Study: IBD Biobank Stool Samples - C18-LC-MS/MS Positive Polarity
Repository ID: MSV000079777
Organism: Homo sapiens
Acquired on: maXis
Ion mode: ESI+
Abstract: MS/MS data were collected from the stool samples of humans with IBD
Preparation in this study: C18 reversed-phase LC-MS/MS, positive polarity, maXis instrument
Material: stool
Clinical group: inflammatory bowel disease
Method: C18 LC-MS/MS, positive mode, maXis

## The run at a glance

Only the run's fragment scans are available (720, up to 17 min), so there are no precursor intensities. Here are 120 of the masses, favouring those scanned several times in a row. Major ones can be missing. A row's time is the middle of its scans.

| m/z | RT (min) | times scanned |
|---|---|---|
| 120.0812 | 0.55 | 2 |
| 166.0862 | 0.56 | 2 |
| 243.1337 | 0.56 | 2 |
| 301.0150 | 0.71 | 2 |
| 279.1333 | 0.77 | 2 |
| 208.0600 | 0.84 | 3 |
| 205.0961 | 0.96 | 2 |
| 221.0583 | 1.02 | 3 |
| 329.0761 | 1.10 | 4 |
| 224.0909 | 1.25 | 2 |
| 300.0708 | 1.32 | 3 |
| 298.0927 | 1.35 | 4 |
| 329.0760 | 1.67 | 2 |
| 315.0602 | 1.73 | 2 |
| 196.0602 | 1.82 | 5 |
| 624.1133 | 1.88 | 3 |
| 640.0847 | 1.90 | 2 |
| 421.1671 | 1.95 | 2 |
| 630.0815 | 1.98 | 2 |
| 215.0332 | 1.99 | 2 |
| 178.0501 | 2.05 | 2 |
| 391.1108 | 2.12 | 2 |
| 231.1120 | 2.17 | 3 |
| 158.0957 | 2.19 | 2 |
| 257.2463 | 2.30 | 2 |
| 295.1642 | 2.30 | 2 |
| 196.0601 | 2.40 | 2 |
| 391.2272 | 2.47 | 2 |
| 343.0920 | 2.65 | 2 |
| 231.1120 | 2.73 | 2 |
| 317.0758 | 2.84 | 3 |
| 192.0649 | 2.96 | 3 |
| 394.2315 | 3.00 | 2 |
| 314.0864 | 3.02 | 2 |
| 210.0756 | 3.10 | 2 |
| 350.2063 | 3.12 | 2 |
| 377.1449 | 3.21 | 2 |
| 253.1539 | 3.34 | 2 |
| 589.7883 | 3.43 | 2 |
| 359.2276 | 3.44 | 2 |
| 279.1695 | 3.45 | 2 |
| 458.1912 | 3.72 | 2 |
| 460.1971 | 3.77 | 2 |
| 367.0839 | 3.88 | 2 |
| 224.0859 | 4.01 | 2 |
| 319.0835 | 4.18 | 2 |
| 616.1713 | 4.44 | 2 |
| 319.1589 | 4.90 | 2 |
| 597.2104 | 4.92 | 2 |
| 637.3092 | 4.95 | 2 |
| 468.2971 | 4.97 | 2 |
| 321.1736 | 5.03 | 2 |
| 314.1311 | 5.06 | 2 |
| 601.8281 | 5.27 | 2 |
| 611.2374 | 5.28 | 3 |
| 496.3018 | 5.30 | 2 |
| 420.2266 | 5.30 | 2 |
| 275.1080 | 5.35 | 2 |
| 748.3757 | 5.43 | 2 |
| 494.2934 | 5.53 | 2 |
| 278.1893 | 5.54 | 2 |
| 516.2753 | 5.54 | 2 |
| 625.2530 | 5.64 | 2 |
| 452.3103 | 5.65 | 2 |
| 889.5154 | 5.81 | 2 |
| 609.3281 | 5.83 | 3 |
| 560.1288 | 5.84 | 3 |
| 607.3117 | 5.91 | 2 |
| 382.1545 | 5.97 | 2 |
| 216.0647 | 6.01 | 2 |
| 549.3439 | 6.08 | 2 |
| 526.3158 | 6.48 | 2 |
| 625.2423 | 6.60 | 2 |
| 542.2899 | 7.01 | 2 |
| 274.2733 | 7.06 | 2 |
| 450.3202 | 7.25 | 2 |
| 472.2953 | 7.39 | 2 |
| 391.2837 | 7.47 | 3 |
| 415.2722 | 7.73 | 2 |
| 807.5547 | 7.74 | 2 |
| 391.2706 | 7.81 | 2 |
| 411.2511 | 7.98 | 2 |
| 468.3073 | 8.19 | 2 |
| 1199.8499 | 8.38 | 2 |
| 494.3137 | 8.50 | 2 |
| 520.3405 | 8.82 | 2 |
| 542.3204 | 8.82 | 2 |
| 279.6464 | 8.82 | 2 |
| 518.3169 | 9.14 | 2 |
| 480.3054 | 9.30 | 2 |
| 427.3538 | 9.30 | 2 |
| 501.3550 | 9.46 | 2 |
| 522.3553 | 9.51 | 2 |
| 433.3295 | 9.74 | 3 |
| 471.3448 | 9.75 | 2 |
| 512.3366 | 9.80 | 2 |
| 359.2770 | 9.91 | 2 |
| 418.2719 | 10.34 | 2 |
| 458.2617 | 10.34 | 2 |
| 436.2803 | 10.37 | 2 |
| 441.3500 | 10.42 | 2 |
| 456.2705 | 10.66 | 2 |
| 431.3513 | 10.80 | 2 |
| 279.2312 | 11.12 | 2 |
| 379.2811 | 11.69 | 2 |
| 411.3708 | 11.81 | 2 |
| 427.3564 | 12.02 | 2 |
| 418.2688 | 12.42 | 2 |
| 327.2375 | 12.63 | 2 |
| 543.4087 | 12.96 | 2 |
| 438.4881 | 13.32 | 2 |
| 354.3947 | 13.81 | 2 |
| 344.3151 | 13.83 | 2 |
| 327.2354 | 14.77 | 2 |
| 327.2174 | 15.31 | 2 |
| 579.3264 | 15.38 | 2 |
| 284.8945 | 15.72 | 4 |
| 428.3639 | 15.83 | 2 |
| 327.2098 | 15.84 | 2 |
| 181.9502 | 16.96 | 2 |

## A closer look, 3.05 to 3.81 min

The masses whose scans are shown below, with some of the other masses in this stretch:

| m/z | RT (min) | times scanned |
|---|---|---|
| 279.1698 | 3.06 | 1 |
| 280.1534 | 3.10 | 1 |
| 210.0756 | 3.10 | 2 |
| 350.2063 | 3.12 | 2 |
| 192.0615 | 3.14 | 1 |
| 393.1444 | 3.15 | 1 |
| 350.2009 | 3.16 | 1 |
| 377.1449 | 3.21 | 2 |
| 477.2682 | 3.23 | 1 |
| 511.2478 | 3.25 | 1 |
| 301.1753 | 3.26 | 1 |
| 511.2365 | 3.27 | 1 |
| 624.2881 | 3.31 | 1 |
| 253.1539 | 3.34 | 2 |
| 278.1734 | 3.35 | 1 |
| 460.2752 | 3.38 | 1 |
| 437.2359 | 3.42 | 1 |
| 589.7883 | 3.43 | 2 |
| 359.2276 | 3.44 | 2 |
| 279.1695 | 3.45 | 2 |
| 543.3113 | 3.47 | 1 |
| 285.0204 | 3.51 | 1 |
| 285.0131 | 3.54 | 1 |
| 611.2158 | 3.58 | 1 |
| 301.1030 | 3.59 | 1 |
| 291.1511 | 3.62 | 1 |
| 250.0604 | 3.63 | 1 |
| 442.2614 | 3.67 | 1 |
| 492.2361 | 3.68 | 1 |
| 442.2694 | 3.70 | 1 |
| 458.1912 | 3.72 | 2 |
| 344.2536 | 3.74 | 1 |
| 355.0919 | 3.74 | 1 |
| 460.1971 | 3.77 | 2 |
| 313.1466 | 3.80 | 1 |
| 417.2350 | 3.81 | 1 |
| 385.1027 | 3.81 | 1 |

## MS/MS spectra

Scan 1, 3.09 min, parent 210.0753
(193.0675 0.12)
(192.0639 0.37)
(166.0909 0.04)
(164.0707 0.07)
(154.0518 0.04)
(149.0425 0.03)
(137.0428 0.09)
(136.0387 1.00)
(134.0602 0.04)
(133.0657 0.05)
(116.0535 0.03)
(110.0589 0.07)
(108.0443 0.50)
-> [M+H]+ of C10H11NO4, probably 2-hydroxy-5-(propanoylamino)benzoic acid, CCC(=O)Nc1ccc(O)c(C(=O)O)c1. Estimated probability 0.77. Likely class: Benzene and substituted derivatives.
Candidates for C10H11NO4 [M+H]+, with the chance of each: 2-hydroxy-5-(propanoylamino)benzoic acid, CCC(=O)Nc1ccc(O)c(C(=O)O)c1: 77% | something else: 23%
Assigned peaks: 192.0639 C10H10NO3+ (H2O lost) | 164.0707 C9H10NO2+ (CH2O2 lost) | 136.0387 C7H6NO2+ (C3H6O2 lost) | 110.0589 C6H8NO+ | 108.0443 C6H6NO+

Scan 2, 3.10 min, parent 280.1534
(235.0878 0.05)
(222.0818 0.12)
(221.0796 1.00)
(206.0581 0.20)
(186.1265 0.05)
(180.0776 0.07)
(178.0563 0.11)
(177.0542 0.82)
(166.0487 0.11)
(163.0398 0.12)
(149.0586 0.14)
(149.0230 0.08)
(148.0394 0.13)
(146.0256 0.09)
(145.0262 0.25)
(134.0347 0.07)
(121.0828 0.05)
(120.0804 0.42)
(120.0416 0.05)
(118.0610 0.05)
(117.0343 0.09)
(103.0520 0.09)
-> [M]+ of C15H22NO4, probably Feruloylcholine, COc1cc(C=CC(=O)OCC[N+](C)(C)C)ccc1O. Estimated probability 0.71.
Candidates for C15H22NO4 [M]+, with the chance of each: Feruloylcholine, COc1cc(C=CC(=O)OCC[N+](C)(C)C)ccc1O: 71% | COc1ccc(C=CC(=O)OCC[N+](C)(C)C)cc1O: 5% | something else: 24%
Assigned peaks: 221.0796 C12H13O4+ (C3H9N lost) | 206.0581 C11H10O4+• | 186.1265 C13H16N+ (C2H6O4 lost) | 177.0542 C10H9O3+ feruloyl acylium | 166.0487 C8H8NO3+ | 149.0586 C9H9O2+ | 149.0230 C8H5O3+ | 148.0394 C8H6NO2+ | 120.0804 C8H10N+

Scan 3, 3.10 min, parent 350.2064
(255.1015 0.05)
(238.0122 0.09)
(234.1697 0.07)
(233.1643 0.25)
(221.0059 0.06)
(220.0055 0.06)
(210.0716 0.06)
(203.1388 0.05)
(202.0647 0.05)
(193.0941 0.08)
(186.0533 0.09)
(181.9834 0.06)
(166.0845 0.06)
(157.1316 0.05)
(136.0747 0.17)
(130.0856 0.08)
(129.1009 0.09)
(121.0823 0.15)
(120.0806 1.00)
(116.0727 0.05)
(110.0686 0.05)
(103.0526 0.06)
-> C18H28N3O4+; most likely C18H27N3O4 as [M+H]+. No structure assigned. Estimated probability 0.98.
Candidates for C18H27N3O4 [M+H]+, with the chance of each: Phe-Ile-Ala, CCC(C)C(NC(=O)C(N)Cc1ccccc1)C(=O)NC(C)C(=O)O: 22% | Phe-Ala-Ile, CCC(C)C(NC(=O)C(C)NC(=O)C(N)Cc1ccccc1)C(=O)O: 21% | Phe-Leu-Ala, CC(C)CC(NC(=O)C(N)Cc1ccccc1)C(=O)NC(C)C(=O)O: 4% | something else: 53%
Assigned peaks: 233.1643 C14H21N2O+ | 203.1388 C9H19N2O3+ | 186.0533 C11H8NO2+ | 166.0845 C9H12NO2+ | 136.0747 C8H10NO+ | 130.0856 C6H12NO2+ | 129.1009 C6H13N2O+ | 120.0806 C8H10N+ | 103.0526 C8H7+

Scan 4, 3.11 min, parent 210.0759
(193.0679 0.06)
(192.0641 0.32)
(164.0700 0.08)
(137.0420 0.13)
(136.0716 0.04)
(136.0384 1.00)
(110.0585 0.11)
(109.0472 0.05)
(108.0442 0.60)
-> Composition C10H12NO4+; not identified further. Estimated probability 1.00. Likely class: Benzene and substituted derivatives.
Assigned peaks: 192.0641 C10H10NO3+ (H2O lost) | 164.0700 C9H10NO2+ (CH2O2 lost) | 136.0384 C7H6NO2+ (C3H6O2 lost) | 110.0585 C6H8NO+ | 108.0442 C6H6NO+

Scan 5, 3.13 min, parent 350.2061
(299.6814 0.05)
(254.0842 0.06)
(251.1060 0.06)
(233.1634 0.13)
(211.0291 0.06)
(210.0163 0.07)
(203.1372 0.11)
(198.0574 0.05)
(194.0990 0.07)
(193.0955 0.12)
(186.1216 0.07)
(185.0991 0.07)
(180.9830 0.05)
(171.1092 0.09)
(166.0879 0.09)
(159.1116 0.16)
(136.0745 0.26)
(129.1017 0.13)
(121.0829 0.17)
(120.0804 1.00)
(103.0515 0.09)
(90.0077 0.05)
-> C18H28N3O4+; most likely C18H27N3O4 as [M+H]+. No structure assigned. Estimated probability 0.81.
Candidates for C18H27N3O4 [M+H]+, with the chance of each: Phe-Ala-Ile, CCC(C)C(NC(=O)C(C)NC(=O)C(N)Cc1ccccc1)C(=O)O: 15% | Phe-Ile-Ala, CCC(C)C(NC(=O)C(N)Cc1ccccc1)C(=O)NC(C)C(=O)O: 7% | Phe-Leu-Ala, CC(C)CC(NC(=O)C(N)Cc1ccccc1)C(=O)NC(C)C(=O)O: 4% | something else: 74%
Assigned peaks: 233.1634 C14H21N2O+ | 203.1372 C9H19N2O3+ | 193.0955 C10H13N2O2+ | 186.1216 C8H16N3O2+ | 159.1116 C7H15N2O2+ | 136.0745 C8H10NO+ | 129.1017 C6H13N2O+ | 120.0804 C8H10N+ | 90.0077 C4N3+

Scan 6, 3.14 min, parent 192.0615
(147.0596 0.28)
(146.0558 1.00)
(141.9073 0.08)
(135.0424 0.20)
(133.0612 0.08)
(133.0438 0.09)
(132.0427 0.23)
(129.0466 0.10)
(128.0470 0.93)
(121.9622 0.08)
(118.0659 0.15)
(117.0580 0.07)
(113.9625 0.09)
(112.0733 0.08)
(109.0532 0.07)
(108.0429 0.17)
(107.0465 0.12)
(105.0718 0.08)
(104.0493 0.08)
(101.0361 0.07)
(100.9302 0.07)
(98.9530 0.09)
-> Losses from the precursor: CH2O2 to 146.0558.

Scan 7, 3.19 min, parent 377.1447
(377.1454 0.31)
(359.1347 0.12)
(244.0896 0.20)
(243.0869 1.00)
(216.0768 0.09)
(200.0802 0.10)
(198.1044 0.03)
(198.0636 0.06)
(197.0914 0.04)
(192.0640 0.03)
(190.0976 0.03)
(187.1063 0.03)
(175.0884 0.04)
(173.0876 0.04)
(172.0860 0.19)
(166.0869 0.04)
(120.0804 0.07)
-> Riboflavin, Cc1cc2nc3c(=O)[nH]c(=O)nc-3n(CC(O)C(O)C(O)CO)c2cc1C or a close isomer (C17H20N4O6, [M+H]+). Estimated probability 0.93.
Candidates for C17H20N4O6 [M+H]+, with the chance of each: Riboflavin, Cc1cc2nc3c(=O)[nH]c(=O)nc-3n(CC(O)C(O)C(O)CO)c2cc1C: 46% | something else: 54%
Assigned peaks: 377.1454 precursor | 359.1347 C17H19N4O5+ (H2O lost) | 216.0768 C11H10N3O2+ | 200.0802 C11H10N3O+ | 172.0860 C10H10N3+ | 120.0804 C8H10N+

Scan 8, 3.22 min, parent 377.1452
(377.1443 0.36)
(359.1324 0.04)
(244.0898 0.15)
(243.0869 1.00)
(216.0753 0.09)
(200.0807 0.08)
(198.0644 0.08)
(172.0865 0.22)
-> Tentative: Riboflavin (C17H20N4O6, [M+H]+), Cc1cc2nc3c(=O)[nH]c(=O)nc-3n(CC(O)C(O)C(O)CO)c2cc1C, or a close isomer.
Assigned peaks: 377.1443 precursor | 359.1324 C17H19N4O5+ (H2O lost) | 200.0807 C11H10N3O+ | 198.0644 C11H8N3O+ | 172.0865 C10H10N3+

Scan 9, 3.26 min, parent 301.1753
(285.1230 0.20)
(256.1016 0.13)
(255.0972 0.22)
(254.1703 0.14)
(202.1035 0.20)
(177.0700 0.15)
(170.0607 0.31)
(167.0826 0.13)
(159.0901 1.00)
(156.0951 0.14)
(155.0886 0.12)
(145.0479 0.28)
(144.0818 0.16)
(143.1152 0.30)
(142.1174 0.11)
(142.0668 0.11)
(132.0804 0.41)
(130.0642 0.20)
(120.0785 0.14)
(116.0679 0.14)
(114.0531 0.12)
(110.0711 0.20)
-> No annotation.

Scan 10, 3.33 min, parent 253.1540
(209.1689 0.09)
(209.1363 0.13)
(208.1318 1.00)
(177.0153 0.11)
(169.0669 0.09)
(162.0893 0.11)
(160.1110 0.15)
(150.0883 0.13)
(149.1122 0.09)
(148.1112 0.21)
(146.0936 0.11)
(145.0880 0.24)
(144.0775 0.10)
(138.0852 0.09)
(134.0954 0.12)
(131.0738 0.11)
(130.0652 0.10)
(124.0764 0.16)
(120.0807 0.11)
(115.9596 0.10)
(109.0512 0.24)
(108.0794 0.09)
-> Candidate ion formulas, none certain: C13H21N2O3+, score 0.36. Losses from the precursor: CH3NO to 208.1318, C3H9NO2 to 162.0893. By mass alone: 160.1110 C11H14N+, 148.1112 C10H14N+, 134.0954 C9H12N+, 124.0764 C7H10NO+, 120.0807 C8H10N+.

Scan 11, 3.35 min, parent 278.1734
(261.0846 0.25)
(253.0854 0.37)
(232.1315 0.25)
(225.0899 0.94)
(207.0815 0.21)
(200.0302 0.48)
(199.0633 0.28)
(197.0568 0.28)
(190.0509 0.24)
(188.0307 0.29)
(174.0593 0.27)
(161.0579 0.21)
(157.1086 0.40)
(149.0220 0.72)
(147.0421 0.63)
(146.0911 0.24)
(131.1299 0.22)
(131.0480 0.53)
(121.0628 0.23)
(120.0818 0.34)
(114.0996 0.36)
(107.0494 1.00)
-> Ion formula probably C16H24NO3+. This scan alone may not settle the call. Some main peaks are unassigned, so the spectrum may be mixed.

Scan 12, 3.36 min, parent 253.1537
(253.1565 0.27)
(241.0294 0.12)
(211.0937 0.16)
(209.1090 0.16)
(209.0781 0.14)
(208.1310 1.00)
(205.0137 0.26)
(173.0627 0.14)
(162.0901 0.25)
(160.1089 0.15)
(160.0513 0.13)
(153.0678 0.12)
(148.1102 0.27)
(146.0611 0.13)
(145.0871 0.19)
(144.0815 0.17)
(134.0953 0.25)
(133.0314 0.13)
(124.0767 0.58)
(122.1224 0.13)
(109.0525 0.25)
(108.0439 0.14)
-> Losses from the precursor: CH3NO to 208.1310, C3H9NO2 to 162.0901.

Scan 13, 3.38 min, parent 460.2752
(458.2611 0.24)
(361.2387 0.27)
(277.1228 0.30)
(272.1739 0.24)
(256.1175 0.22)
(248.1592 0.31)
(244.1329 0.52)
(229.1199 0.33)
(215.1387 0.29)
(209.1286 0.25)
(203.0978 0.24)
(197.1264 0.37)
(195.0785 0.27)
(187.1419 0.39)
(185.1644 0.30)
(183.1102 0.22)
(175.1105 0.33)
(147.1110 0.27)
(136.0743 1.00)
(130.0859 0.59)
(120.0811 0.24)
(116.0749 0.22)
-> By mass alone: 147.1110 C6H15N2O2+, 120.0811 C8H10N+. Often a marker: 120.0811 (phenylalanine immonium); isomers are possible.

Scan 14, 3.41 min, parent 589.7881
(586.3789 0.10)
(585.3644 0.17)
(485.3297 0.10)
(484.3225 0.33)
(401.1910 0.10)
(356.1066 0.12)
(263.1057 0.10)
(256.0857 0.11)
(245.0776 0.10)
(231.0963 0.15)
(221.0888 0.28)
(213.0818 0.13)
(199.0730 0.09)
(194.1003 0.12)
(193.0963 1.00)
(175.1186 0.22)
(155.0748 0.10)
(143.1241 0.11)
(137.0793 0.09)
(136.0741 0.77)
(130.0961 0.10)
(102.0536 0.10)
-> By mass alone: 130.0961 C5H12N3O+, 102.0536 C4H8NO2+.

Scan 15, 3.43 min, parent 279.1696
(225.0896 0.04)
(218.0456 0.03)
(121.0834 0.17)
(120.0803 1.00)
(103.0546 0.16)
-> [M+H]+ of C15H22N2O3; a weak lead is Phenylalanylisoleucine, CCC(C)C(NC(=O)C(N)Cc1ccccc1)C(=O)O or something close to it. This scan alone may not settle the call. Estimated probability 0.54.
Candidates for C15H22N2O3 [M+H]+, with the chance of each: Phenylalanylisoleucine, CCC(C)C(NC(=O)C(N)Cc1ccccc1)C(=O)O: 13% | H-Phe-Leu-OH, CC(C)CC(NC(=O)C(N)Cc1ccccc1)C(=O)O: 10% | something else: 77%
Assigned peaks: 120.0803 C8H10N+ | 103.0546 C8H7+

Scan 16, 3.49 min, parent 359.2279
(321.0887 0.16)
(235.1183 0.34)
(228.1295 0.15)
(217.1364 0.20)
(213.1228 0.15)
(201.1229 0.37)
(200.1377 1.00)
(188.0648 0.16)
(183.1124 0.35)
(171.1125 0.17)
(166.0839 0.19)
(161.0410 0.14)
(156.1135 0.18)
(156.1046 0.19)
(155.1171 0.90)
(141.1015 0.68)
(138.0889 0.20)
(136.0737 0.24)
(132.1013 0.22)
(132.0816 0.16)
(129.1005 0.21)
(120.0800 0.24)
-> Ion formula probably C16H31N4O5+. This scan alone may not settle the call. Estimated probability 0.72.
Assigned peaks: 235.1183 C13H17NO3+• | 213.1228 C10H17N2O3+ | 201.1229 C9H17N2O3+ | 200.1377 C9H18N3O2+ | 188.0648 C6H10N3O4+ | 183.1124 C9H15N2O2+ | 171.1125 C8H15N2O2+ | 156.1135 C7H14N3O+ | 155.1171 C8H15N2O+ | 141.1015 C7H13N2O+ | 138.0889 C6H10N4+• | 136.0737 C6H8N4+• | 132.1013 C6H14NO2+ | 129.1005 C6H13N2O+ | 120.0800 C8H10N+

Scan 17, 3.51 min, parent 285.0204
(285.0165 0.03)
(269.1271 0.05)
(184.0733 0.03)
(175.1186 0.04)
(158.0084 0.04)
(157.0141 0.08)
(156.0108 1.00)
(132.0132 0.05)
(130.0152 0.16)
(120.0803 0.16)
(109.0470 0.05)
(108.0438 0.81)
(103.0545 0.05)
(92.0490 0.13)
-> Sulfachloropyridazine, Nc1ccc(S(=O)(=O)Nc2ccc(Cl)nn2)cc1 or a close isomer (C10H9ClN4O2S, [M+H]+). Estimated probability 0.92. Likely class: Benzene and substituted derivatives.
Candidates for C10H9ClN4O2S [M+H]+, with the chance of each: Sulfachloropyridazine, Nc1ccc(S(=O)(=O)Nc2ccc(Cl)nn2)cc1: 44% | Sulfaclozine, Nc1ccc(S(=O)(=O)Nc2cncc(Cl)n2)cc1: 4% | something else: 52%
Assigned peaks: 285.0165 precursor | 156.0108 C6H6NO2S+ | 130.0152 C4H5ClN3+ | 120.0803 C8H10N+ | 108.0438 C6H6NO+ | 103.0545 C8H7+ | 92.0490 C6H6N+

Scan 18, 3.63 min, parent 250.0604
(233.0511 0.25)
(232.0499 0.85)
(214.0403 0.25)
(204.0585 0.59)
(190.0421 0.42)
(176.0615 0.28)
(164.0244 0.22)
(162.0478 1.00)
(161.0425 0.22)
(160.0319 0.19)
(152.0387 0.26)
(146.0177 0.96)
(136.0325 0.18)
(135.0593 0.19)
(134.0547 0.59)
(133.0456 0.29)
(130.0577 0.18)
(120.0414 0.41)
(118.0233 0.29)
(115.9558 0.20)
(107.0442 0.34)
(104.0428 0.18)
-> Losses from the precursor: H2O to 232.0499.

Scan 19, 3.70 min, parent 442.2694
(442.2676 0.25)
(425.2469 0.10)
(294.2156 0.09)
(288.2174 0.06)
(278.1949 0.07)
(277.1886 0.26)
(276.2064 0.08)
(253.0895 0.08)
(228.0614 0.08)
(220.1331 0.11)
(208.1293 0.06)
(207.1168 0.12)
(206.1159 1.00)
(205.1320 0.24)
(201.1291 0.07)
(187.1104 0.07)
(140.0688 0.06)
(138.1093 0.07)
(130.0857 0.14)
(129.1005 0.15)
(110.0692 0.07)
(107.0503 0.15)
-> Ion formula probably C25H36N3O4+. Estimated probability 0.68.
Candidates for C25H35N3O4 [M+H]+, with the chance of each: NCCCCN(CCCNC(=O)CCc1ccc(O)cc1)C(=O)CCc1ccc(O)cc1 (in silico): 5% | O=C(CCc1ccc(O)cc1)NCCCCNCCCNC(=O)CCc1ccc(O)cc1 (in silico): 5% | something else: 90%
Assigned peaks: 442.2676 precursor | 294.2156 C16H28N3O2+ | 288.2174 C15H30NO4+ | 277.1886 C16H25N2O2+ | 276.2064 C16H26N3O+ | 220.1331 C13H18NO2+ | 208.1293 C7H18N3O4+ | 206.1159 C12H16NO2+ | 205.1320 C12H17N2O+ | 187.1104 C13H15O+ | 130.0857 C6H12NO2+ | 129.1005 C6H13N2O+

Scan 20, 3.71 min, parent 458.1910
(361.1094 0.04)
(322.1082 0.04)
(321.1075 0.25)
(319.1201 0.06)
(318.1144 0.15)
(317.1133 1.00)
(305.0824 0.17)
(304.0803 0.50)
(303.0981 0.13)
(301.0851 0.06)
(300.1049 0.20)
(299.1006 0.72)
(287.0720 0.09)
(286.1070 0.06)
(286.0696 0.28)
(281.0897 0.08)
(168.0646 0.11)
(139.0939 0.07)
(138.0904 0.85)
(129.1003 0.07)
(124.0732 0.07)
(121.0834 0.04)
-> Ion formula probably C23H28N3O7+. Estimated probability 0.82.
Assigned peaks: 321.1075 C15H17N2O6+ | 317.1133 C16H17N2O5+ | 304.0803 C15H14NO6+ | 301.0851 C20H13O3+ | 299.1006 C16H15N2O4+ | 286.1070 C16H16NO4+ | 286.0696 C15H12NO5+ | 281.0897 C16H13N2O3+ | 168.0646 C8H10NO3+ | 138.0904 C8H12NO+

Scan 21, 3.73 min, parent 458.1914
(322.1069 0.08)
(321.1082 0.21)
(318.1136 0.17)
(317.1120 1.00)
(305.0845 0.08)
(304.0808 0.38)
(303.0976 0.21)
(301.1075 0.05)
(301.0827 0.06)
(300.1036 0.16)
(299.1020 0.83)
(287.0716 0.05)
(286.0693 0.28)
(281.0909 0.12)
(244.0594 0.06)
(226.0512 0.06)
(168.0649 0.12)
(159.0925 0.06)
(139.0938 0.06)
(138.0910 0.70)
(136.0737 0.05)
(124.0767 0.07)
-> Ion formula probably C23H28N3O7+. Estimated probability 0.82.
Assigned peaks: 322.1069 C19H16NO4+ | 321.1082 C15H17N2O6+ | 317.1120 C16H17N2O5+ | 304.0808 C15H14NO6+ | 303.0976 C15H15N2O5+ | 299.1020 C16H15N2O4+ | 286.0693 C15H12NO5+ | 281.0909 C16H13N2O3+ | 244.0594 C13H10NO4+ | 168.0649 C8H10NO3+ | 138.0910 C8H12NO+

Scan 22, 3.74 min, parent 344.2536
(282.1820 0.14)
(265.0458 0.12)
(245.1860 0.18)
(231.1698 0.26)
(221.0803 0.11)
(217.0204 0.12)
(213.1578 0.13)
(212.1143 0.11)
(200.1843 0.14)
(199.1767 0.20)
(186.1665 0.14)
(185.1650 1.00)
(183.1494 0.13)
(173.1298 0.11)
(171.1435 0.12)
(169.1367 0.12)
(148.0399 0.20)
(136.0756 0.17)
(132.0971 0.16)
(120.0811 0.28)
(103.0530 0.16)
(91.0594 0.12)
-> Composition C17H34N3O4+; not identified further. Estimated probability 0.93.
Assigned peaks: 245.1860 C12H25N2O3+ (C5H9NO lost) | 231.1698 C11H23N2O3+ | 213.1578 C11H21N2O2+ | 212.1143 C10H16N2O3+• | 185.1650 C10H21N2O+ | 183.1494 C10H19N2O+ | 148.0399 C8H6NO2+ | 136.0756 C8H10NO+ | 120.0811 C8H10N+ | 103.0530 C8H7+

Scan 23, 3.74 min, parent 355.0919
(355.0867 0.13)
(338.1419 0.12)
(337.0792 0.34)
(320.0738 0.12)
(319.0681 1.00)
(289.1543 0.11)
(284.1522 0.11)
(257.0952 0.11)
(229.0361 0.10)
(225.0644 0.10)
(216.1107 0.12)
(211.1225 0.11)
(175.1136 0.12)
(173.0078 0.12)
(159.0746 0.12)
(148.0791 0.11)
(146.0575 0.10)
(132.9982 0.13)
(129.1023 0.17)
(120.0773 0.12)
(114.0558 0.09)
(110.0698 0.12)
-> Losses from the precursor: H2O to 337.0792. By mass alone: 129.1023 C6H13N2O+.

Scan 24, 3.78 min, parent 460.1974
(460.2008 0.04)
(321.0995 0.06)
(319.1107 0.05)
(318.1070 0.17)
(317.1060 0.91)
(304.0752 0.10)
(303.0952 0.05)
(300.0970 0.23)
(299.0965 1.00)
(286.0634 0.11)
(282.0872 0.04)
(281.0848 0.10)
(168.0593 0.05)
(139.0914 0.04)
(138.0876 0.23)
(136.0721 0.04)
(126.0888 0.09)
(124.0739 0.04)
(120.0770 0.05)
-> Ion formula probably C23H28N3O7+. The selected precursor is its M+2 isotope peak.

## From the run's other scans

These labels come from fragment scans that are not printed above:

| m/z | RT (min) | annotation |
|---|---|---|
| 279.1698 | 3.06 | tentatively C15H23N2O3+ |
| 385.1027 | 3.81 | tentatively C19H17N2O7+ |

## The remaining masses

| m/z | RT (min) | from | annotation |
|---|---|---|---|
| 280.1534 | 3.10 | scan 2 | likely Feruloylcholine, C15H22NO4 [M]+ |
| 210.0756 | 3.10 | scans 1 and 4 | likely 2-hydroxy-5-(propanoylamino)benzoic acid, C10H11NO4 [M+H]+ |
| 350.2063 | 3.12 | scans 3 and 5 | probably C18H27N3O4 [M+H]+ |
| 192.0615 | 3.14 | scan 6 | unknown |
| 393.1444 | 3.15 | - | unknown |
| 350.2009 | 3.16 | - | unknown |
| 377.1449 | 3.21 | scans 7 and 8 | Riboflavin or an isomer, C17H20N4O6 [M+H]+ |
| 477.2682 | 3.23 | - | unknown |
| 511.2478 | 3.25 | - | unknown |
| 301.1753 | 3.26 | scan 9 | unknown |
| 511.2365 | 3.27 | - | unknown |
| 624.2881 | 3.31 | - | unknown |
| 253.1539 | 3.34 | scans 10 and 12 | unknown |
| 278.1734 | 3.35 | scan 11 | tentatively C16H24NO3+ (the spectrum may be mixed) |
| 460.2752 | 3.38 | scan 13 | unknown |
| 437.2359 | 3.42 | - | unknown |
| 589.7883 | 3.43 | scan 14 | unknown |
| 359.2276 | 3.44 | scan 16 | tentatively C16H31N4O5+ |
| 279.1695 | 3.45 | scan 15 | tentatively Phenylalanylisoleucine or an isomer, C15H22N2O3 [M+H]+ |
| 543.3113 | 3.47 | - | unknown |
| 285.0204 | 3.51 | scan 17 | Sulfachloropyridazine or an isomer, C10H9ClN4O2S [M+H]+, often an added standard |
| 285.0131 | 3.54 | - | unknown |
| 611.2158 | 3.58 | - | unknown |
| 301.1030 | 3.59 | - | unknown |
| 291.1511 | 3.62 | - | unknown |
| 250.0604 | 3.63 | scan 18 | unknown |
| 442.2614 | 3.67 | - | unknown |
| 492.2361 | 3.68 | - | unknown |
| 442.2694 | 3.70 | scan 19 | tentatively C25H36N3O4+ |
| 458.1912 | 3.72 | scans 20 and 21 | tentatively C23H28N3O7+ |
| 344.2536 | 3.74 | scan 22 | C17H34N3O4+ |
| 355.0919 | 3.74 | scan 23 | unknown |
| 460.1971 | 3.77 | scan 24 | perhaps an isotope peak of C23H28N3O7+ |
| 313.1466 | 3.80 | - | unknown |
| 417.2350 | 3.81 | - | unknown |